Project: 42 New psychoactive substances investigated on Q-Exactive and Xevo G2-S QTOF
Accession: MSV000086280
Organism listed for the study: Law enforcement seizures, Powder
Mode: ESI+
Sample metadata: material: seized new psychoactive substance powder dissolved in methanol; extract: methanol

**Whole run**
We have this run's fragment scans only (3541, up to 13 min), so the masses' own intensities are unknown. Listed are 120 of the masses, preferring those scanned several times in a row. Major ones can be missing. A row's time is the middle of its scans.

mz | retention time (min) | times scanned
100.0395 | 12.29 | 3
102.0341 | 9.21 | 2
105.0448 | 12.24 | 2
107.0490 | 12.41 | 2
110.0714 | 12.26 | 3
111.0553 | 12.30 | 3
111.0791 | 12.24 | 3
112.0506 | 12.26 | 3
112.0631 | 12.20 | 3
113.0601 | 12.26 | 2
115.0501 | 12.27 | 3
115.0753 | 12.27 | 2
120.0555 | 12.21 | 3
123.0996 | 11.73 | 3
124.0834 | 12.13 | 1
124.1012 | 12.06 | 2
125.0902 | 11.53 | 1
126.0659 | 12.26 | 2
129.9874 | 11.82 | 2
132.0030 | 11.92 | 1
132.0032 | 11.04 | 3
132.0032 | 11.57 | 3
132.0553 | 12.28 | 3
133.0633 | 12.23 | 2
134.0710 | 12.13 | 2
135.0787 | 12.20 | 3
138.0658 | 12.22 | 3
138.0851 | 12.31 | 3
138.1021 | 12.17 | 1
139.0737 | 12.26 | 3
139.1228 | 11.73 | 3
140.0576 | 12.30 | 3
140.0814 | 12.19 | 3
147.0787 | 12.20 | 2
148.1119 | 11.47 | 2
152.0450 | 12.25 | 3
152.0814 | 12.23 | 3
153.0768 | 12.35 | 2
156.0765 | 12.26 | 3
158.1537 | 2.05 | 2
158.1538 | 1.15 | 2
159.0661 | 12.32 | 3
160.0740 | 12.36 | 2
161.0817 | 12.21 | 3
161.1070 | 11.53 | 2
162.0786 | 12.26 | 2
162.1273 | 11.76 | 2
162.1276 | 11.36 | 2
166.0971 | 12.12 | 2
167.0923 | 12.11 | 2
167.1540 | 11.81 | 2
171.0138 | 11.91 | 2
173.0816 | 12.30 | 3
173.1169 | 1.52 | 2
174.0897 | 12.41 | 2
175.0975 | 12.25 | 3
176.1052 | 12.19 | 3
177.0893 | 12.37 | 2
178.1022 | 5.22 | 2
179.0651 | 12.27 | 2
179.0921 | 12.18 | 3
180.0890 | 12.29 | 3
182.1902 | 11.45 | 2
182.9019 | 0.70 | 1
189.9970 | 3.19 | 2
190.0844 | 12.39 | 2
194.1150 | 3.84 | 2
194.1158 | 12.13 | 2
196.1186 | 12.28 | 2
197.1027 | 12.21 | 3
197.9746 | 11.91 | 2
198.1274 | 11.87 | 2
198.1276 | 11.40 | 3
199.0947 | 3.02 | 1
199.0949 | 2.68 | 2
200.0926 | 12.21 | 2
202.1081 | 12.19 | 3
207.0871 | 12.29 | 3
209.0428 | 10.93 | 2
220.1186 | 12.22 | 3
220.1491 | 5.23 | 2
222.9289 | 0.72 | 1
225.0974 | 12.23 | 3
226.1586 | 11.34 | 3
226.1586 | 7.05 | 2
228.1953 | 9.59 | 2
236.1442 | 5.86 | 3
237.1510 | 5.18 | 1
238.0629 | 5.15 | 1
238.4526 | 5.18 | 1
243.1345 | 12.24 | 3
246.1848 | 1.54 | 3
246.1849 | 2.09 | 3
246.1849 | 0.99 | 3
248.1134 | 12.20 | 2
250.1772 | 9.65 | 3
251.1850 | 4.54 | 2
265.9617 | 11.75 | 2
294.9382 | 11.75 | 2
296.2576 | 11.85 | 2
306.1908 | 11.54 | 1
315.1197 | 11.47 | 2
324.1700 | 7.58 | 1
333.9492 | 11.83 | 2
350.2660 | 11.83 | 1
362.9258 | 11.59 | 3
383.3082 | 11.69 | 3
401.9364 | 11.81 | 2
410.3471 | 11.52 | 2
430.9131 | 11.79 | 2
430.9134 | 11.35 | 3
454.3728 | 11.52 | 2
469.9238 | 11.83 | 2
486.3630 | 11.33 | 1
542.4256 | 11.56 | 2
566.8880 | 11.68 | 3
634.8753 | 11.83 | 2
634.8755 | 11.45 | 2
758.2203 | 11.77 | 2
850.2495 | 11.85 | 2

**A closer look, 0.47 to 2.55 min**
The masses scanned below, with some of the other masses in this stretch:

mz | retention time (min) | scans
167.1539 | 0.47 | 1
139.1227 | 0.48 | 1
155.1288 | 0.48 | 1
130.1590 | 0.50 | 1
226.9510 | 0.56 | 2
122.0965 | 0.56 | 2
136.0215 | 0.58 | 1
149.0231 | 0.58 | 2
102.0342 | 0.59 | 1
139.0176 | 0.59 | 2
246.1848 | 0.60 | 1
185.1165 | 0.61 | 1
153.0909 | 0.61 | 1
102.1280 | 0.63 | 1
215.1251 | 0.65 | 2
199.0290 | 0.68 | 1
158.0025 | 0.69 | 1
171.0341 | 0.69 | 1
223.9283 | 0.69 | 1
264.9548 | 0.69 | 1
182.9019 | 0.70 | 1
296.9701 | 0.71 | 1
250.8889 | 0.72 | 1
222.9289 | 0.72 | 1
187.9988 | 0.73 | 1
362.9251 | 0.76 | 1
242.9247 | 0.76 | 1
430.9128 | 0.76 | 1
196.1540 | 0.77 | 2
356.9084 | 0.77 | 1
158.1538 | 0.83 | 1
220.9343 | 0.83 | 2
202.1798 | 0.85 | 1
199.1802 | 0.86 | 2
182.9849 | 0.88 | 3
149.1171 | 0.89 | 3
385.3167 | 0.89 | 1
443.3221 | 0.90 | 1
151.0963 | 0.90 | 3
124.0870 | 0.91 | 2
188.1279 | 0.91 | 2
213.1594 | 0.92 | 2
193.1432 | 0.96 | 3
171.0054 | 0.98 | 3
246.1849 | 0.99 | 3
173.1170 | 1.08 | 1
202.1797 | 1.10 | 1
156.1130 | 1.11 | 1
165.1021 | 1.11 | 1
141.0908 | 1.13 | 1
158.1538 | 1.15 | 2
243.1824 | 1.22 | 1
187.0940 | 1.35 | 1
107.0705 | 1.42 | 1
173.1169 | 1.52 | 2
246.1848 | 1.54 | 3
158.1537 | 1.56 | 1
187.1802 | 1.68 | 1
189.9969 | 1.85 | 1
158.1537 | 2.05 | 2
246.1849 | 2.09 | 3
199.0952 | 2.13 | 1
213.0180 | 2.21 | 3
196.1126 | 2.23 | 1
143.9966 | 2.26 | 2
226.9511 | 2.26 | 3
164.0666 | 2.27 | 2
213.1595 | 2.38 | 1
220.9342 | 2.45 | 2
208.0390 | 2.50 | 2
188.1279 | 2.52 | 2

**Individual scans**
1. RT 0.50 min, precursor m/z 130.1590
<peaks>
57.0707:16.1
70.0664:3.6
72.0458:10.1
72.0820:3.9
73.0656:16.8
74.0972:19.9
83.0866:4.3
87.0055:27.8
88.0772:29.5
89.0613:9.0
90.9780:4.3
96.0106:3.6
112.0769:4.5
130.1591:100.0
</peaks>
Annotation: Tentative composition C8H20N+.

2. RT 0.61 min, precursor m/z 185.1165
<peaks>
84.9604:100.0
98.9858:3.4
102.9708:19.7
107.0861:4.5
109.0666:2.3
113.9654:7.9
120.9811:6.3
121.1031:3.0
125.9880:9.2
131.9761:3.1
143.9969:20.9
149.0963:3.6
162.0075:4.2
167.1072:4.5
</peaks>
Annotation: Ion formula C10H17O3+; adduct and structure open. This scan alone may not settle the call. Much of the strong signal is not assigned to this ion.

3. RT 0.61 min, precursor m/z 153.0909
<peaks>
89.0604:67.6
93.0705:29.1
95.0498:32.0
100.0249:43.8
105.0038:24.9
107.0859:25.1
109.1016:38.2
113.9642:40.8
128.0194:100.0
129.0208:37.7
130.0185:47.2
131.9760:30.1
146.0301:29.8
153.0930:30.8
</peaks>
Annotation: Ion C9H13O2+, likely [M+H]+ of C9H12O2; structure open. Much of the strong signal is not assigned to this ion.

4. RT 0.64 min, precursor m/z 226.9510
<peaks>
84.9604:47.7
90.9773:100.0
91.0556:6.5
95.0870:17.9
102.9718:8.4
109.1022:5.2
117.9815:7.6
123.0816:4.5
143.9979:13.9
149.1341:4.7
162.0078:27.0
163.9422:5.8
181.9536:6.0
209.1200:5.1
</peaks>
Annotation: Likely salt cluster ion. Confidence 0.80.

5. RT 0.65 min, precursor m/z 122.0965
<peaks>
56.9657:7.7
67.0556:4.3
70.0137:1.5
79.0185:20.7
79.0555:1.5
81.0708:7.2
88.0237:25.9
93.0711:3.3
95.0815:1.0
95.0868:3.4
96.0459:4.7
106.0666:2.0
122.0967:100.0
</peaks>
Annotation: Ion formula C8H12N+; adduct and structure open.

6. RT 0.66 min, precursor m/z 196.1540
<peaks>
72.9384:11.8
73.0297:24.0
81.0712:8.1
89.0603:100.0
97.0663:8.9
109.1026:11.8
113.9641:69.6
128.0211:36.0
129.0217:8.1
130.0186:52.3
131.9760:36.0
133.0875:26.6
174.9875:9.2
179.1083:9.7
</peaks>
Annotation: Ion C8H22NO4+, likely [M+NH4]+ of C8H18O4; structure open.

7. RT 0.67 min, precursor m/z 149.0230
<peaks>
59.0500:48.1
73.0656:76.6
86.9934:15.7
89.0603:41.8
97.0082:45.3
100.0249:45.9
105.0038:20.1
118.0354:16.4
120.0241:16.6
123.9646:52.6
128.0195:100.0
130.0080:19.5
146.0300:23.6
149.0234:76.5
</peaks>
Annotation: Tentative composition C8H5O3+. The call may need more than this one scan. Much of the strong signal is not assigned to this ion.

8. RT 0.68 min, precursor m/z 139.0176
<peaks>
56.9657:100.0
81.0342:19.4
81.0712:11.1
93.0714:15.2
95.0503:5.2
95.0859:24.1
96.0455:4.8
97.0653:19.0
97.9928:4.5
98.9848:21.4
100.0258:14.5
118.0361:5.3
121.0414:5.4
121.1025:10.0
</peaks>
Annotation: Likely calcium adduct ion: CaC4H7N2O+. Confidence 0.79.

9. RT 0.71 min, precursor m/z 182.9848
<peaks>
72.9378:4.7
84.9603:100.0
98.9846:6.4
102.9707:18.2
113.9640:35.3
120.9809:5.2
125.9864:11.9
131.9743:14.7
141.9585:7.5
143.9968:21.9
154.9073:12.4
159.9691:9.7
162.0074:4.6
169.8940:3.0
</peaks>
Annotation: Likely inorganic or metal-containing ion. This scan alone may not settle the call. Confidence 0.76.

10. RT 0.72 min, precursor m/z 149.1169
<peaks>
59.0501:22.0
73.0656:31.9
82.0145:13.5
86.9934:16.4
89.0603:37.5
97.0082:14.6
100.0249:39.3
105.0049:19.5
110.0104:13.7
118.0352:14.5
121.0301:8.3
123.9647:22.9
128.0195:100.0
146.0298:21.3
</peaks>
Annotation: Ion C7H17O3+, likely [M+H]+ of C7H16O3; structure open. Much of the strong signal is not assigned to this ion.

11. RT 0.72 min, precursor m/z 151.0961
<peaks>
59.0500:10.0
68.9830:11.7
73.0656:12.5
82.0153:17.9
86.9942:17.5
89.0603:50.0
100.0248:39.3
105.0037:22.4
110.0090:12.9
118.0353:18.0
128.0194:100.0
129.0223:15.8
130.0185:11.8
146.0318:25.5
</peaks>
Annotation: Ion formula C6H15O4+; adduct and structure open. Much of the strong signal is not assigned to this ion.

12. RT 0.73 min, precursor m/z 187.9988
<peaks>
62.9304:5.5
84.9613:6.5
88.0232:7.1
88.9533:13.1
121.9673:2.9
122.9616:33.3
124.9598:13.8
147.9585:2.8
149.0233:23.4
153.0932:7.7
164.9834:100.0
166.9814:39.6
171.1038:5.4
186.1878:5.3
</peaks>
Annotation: Likely inorganic or metal-containing ion. Confidence 0.80.

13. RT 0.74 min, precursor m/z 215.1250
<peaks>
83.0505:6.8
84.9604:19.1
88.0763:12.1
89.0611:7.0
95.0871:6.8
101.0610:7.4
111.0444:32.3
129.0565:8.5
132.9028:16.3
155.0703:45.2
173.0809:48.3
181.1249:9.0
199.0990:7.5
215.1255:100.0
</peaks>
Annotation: Low-mass fragments fit 89.0611 C4H9O2+. No confident formula. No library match.

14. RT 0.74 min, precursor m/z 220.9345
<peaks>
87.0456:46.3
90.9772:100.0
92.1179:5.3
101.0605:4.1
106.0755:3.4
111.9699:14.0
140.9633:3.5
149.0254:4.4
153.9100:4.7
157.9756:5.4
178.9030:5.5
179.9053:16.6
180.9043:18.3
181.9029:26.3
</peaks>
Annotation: Likely inorganic or metal-containing ion. Confidence 0.80.

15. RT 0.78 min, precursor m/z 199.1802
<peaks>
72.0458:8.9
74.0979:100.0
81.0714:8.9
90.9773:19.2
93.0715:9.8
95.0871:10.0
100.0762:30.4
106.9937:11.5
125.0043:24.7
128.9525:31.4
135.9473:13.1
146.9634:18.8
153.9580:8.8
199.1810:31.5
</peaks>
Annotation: Ion C11H23N2O+, likely [M+H]+ of C11H22N2O; structure open. Confidence 0.90. Likely class: Organic carbonic acids and derivatives.
Annotated peaks: 72.0458 = C3H6NO+; 74.0979 = C4H12N+; 81.0714 = C6H9+; 93.0715 = C7H9+; 95.0871 = C7H11+; 100.0762 = C5H10NO+; 199.1810 = C11H23N2O+ precursor
Ranked candidates for C11H22N2O [M+H]+: 3-cyclohexyl-1,1-diethylurea, CCN(CC)C(=O)NC1CCCCC1 (36%); other (64%)

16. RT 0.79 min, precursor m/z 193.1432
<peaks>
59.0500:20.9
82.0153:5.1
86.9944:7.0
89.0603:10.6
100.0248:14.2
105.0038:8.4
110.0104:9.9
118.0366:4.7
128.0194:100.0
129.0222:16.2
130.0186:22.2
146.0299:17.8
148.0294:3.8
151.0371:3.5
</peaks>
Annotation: Low-mass fragments fit 89.0603 C4H9O2+, 59.0500 C3H7O+. No confident formula. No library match.

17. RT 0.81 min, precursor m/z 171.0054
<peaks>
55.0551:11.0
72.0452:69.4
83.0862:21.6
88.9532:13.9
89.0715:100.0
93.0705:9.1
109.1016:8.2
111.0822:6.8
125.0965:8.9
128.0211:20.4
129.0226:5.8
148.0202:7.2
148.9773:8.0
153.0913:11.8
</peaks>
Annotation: No confident formula. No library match.

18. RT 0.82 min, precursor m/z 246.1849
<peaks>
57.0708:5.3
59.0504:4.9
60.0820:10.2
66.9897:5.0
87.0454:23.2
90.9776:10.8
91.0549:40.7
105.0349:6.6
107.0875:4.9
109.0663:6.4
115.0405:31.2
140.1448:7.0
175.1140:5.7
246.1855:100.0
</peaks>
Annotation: [M+H]+ of C16H23NO; a weak lead is alpha-PHP, CCCCC(C(=O)c1ccccc1)N1CCCC1 or something close to it. Confidence 0.50.
Annotated peaks: 57.0708 = C4H9+; 59.0504 = C3H7O+; 60.0820 = C3H10N+; 91.0549 = C7H7+; 105.0349 = C7H5O+; 107.0875 = C8H11+; 109.0663 = C7H9O+; 140.1448 = C9H18N+; 175.1140 = C12H15O+; 246.1855 = C16H24NO+ precursor
Ranked candidates for C16H23NO [M+H]+: alpha-PHP, CCCCC(C(=O)c1ccccc1)N1CCCC1 (46%); 4-methyl-1-phenyl-2-pyrrolidin-1-ylpentan-1-one, CC(C)CC(C(=O)c1ccccc1)N1CCCC1 (3%); other (51%)

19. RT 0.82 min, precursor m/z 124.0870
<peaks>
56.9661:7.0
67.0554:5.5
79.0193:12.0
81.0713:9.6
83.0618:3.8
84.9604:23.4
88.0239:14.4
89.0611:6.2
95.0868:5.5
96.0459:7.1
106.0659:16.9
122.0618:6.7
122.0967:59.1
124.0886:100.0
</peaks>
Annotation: Low-mass fragments fit 83.0618 C4H7N2+, 81.0713 C6H9+, 67.0554 C5H7+. No confident formula. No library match.

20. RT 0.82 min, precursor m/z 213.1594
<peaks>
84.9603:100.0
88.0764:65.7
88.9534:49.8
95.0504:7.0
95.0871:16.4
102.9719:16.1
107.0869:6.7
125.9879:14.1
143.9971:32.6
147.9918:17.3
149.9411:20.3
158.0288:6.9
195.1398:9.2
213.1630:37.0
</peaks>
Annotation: Tentative composition C11H21N2O2+. The call may need more than this one scan. Much of the strong signal is not assigned to this ion.

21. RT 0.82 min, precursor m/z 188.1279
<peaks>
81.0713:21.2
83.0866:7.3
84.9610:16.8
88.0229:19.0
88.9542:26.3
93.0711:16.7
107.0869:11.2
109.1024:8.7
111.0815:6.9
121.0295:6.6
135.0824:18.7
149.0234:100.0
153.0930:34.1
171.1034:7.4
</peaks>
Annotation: Ion C9H18NO3+, likely [M+NH4]+ of C9H14O3; structure open. Much of the strong signal is not assigned to this ion.

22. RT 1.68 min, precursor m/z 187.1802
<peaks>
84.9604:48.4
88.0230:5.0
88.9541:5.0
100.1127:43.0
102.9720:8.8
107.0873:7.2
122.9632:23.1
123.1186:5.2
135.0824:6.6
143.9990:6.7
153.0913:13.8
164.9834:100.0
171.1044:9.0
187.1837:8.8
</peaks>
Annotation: Low-mass fragments fit 100.1127 C6H14N+. No confident formula. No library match.

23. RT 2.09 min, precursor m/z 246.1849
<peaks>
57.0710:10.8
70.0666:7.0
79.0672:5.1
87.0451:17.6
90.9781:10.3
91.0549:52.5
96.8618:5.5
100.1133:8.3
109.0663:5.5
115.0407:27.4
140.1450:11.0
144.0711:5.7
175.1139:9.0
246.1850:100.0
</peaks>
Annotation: [M+H]+ of C16H23NO; a weak lead is alpha-PHP, CCCCC(C(=O)c1ccccc1)N1CCCC1 or something close to it. Confidence 0.50.
Annotated peaks: 57.0710 = C4H9+; 70.0666 = C4H8N+; 91.0549 = C7H7+; 100.1133 = C6H14N+; 109.0663 = C7H9O+; 140.1450 = C9H18N+; 175.1139 = C12H15O+; 246.1850 = C16H24NO+ precursor
Ranked candidates for C16H23NO [M+H]+: alpha-PHP, CCCCC(C(=O)c1ccccc1)N1CCCC1 (46%); 4-methyl-1-phenyl-2-pyrrolidin-1-ylpentan-1-one, CC(C)CC(C(=O)c1ccccc1)N1CCCC1 (3%); other (51%)

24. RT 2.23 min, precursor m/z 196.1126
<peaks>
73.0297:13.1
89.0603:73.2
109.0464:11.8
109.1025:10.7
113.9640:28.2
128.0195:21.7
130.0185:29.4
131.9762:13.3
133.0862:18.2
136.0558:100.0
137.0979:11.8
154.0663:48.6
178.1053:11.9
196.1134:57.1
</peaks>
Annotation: Mass differences fit C3H6 to 154.0663. Low-mass fragments fit 137.0979 C9H13O+, 89.0603 C4H9O2+. Commonly read as 89.0603 (polyethylene glycol unit), though other structures fit. No confident formula. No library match.

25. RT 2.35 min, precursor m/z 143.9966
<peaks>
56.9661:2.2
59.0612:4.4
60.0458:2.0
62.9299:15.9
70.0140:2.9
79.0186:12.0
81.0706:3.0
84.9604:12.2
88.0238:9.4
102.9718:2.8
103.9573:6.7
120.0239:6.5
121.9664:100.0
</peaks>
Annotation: Likely inorganic or metal-containing ion. This scan alone may not settle the call. Confidence 0.77.

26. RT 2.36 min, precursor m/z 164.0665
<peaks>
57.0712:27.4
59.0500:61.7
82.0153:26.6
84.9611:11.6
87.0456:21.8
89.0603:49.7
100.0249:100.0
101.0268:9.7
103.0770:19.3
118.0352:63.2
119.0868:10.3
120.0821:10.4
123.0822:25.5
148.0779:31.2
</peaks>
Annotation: Low-mass fragments fit 119.0868 C9H11+. No confident formula. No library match.

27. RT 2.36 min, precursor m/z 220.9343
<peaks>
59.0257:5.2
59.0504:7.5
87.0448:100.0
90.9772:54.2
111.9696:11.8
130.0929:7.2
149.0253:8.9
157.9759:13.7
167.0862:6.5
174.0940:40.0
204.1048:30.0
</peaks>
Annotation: No confident formula. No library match.

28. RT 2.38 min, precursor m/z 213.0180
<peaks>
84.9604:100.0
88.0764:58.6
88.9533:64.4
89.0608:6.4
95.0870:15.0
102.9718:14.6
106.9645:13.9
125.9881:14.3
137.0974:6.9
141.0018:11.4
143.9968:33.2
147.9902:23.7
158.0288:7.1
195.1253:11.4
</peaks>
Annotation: Low-mass fragments fit 89.0608 C4H9O2+. No confident formula. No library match.

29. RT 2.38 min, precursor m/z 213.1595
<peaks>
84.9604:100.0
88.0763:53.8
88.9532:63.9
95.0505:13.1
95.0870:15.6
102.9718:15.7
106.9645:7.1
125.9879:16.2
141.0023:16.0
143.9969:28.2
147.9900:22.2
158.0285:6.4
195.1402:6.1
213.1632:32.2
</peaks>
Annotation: Tentative composition C11H21N2O2+. The call may need more than this one scan. Much of the strong signal is not assigned to this ion.

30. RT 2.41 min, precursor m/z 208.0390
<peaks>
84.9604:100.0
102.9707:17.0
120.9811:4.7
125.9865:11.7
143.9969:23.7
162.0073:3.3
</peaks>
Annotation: Likely calcium adduct ion: CaC7H10N3O2+. Confidence 0.80.

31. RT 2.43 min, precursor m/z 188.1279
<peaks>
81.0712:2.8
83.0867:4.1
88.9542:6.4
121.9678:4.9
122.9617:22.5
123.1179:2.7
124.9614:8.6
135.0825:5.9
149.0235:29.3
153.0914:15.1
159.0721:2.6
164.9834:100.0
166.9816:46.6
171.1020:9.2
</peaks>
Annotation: Ion C9H18NO3+, likely [M+NH4]+ of C9H14O3; structure open. Much of the strong signal is not assigned to this ion.

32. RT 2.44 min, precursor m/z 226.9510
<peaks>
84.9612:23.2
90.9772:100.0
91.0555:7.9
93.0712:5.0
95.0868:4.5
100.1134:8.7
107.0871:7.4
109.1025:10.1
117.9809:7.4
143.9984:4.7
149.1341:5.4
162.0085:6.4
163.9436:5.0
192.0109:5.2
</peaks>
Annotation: Likely salt cluster ion. This scan alone may not settle the call. Confidence 0.78.

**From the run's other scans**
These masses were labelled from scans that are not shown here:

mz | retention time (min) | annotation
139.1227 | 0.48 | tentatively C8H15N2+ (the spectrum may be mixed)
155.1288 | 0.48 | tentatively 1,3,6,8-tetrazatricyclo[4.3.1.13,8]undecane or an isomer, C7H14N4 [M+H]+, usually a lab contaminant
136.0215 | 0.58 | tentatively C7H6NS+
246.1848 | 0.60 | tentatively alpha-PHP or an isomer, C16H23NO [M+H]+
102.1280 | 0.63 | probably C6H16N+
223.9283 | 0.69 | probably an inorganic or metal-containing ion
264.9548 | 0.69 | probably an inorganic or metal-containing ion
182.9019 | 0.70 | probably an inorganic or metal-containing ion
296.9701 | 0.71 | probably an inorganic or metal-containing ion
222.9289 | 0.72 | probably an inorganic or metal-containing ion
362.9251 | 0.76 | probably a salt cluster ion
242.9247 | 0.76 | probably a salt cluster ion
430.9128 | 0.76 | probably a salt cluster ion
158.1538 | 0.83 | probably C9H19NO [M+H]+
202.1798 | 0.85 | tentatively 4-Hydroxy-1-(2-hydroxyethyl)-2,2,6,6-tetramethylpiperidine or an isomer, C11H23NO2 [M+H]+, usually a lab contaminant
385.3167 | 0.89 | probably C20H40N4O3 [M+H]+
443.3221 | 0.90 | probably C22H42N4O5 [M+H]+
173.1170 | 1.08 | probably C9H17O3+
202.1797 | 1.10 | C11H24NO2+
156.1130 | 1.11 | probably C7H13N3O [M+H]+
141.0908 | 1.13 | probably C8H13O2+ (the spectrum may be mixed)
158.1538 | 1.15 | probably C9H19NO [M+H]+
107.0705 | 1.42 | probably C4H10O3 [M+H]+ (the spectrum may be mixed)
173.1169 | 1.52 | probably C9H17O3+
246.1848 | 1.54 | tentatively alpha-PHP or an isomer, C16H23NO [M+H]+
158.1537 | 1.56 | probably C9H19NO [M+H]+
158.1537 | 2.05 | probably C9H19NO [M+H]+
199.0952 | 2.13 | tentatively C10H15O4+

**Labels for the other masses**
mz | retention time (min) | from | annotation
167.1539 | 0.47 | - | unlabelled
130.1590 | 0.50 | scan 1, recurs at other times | tentatively C8H20N+ (perhaps background, or a peak's tail)
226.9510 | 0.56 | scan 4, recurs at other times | probably a salt cluster ion (perhaps background, or a peak's tail)
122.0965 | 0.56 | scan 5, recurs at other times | probably C8H12N+ (perhaps background, or a peak's tail)
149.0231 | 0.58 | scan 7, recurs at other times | tentatively C8H5O3+ (the spectrum may be mixed) (perhaps background, or a peak's tail)
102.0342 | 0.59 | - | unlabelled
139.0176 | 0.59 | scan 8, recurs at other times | probably a calcium adduct ion (perhaps background, or a peak's tail)
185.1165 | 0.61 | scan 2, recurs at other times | probably C10H17O3+ (the spectrum may be mixed) (perhaps background, or a peak's tail)
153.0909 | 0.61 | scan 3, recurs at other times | probably C9H12O2 [M+H]+ (the spectrum may be mixed) (perhaps background, or a peak's tail)
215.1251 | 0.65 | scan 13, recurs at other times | unlabelled (perhaps background, or a peak's tail)
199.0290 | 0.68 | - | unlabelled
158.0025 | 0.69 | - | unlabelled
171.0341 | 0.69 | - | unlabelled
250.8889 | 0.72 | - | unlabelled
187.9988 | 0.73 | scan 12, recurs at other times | probably an inorganic or metal-containing ion (perhaps background, or a peak's tail)
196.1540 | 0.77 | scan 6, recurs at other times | probably C8H18O4 [M+NH4]+ (perhaps background, or a peak's tail)
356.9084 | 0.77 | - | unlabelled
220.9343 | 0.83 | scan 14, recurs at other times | probably an inorganic or metal-containing ion (perhaps background, or a peak's tail)
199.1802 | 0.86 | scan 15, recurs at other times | probably C11H22N2O [M+H]+ (perhaps background, or a peak's tail)
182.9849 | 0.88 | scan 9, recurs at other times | probably an inorganic or metal-containing ion (perhaps background, or a peak's tail)
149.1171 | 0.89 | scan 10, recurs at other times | probably C7H16O3 [M+H]+ (the spectrum may be mixed) (perhaps background, or a peak's tail)
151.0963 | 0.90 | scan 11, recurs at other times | probably C6H15O4+ (the spectrum may be mixed) (perhaps background, or a peak's tail)
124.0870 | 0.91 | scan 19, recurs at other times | unlabelled (perhaps background, or a peak's tail)
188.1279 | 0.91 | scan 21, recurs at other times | probably C9H14O3 [M+NH4]+ (the spectrum may be mixed) (perhaps background, or a peak's tail)
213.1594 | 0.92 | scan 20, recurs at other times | tentatively C11H21N2O2+ (the spectrum may be mixed) (perhaps background, or a peak's tail)
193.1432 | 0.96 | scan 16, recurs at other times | unlabelled (perhaps background, or a peak's tail)
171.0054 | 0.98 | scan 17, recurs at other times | unlabelled (perhaps background, or a peak's tail)
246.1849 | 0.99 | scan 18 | tentatively alpha-PHP or an isomer, C16H23NO [M+H]+
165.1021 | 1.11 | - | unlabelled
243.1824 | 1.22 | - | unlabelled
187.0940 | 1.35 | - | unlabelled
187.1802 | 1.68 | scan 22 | unlabelled
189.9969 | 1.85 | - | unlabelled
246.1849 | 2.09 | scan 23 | tentatively alpha-PHP or an isomer, C16H23NO [M+H]+
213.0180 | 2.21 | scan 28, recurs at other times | unlabelled (perhaps background, or a peak's tail)
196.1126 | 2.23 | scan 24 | unlabelled
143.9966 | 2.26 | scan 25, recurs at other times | probably an inorganic or metal-containing ion (perhaps background, or a peak's tail)
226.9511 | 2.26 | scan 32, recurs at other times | probably a salt cluster ion (perhaps background, or a peak's tail)
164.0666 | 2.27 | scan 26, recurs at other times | unlabelled (perhaps background, or a peak's tail)
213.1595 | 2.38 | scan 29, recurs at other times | tentatively C11H21N2O2+ (the spectrum may be mixed) (perhaps background, or a peak's tail)
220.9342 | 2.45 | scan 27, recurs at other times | unlabelled (perhaps background, or a peak's tail)
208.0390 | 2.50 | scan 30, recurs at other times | probably a calcium adduct ion (perhaps background, or a peak's tail)
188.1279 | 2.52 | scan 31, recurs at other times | probably C9H14O3 [M+NH4]+ (the spectrum may be mixed) (perhaps background, or a peak's tail)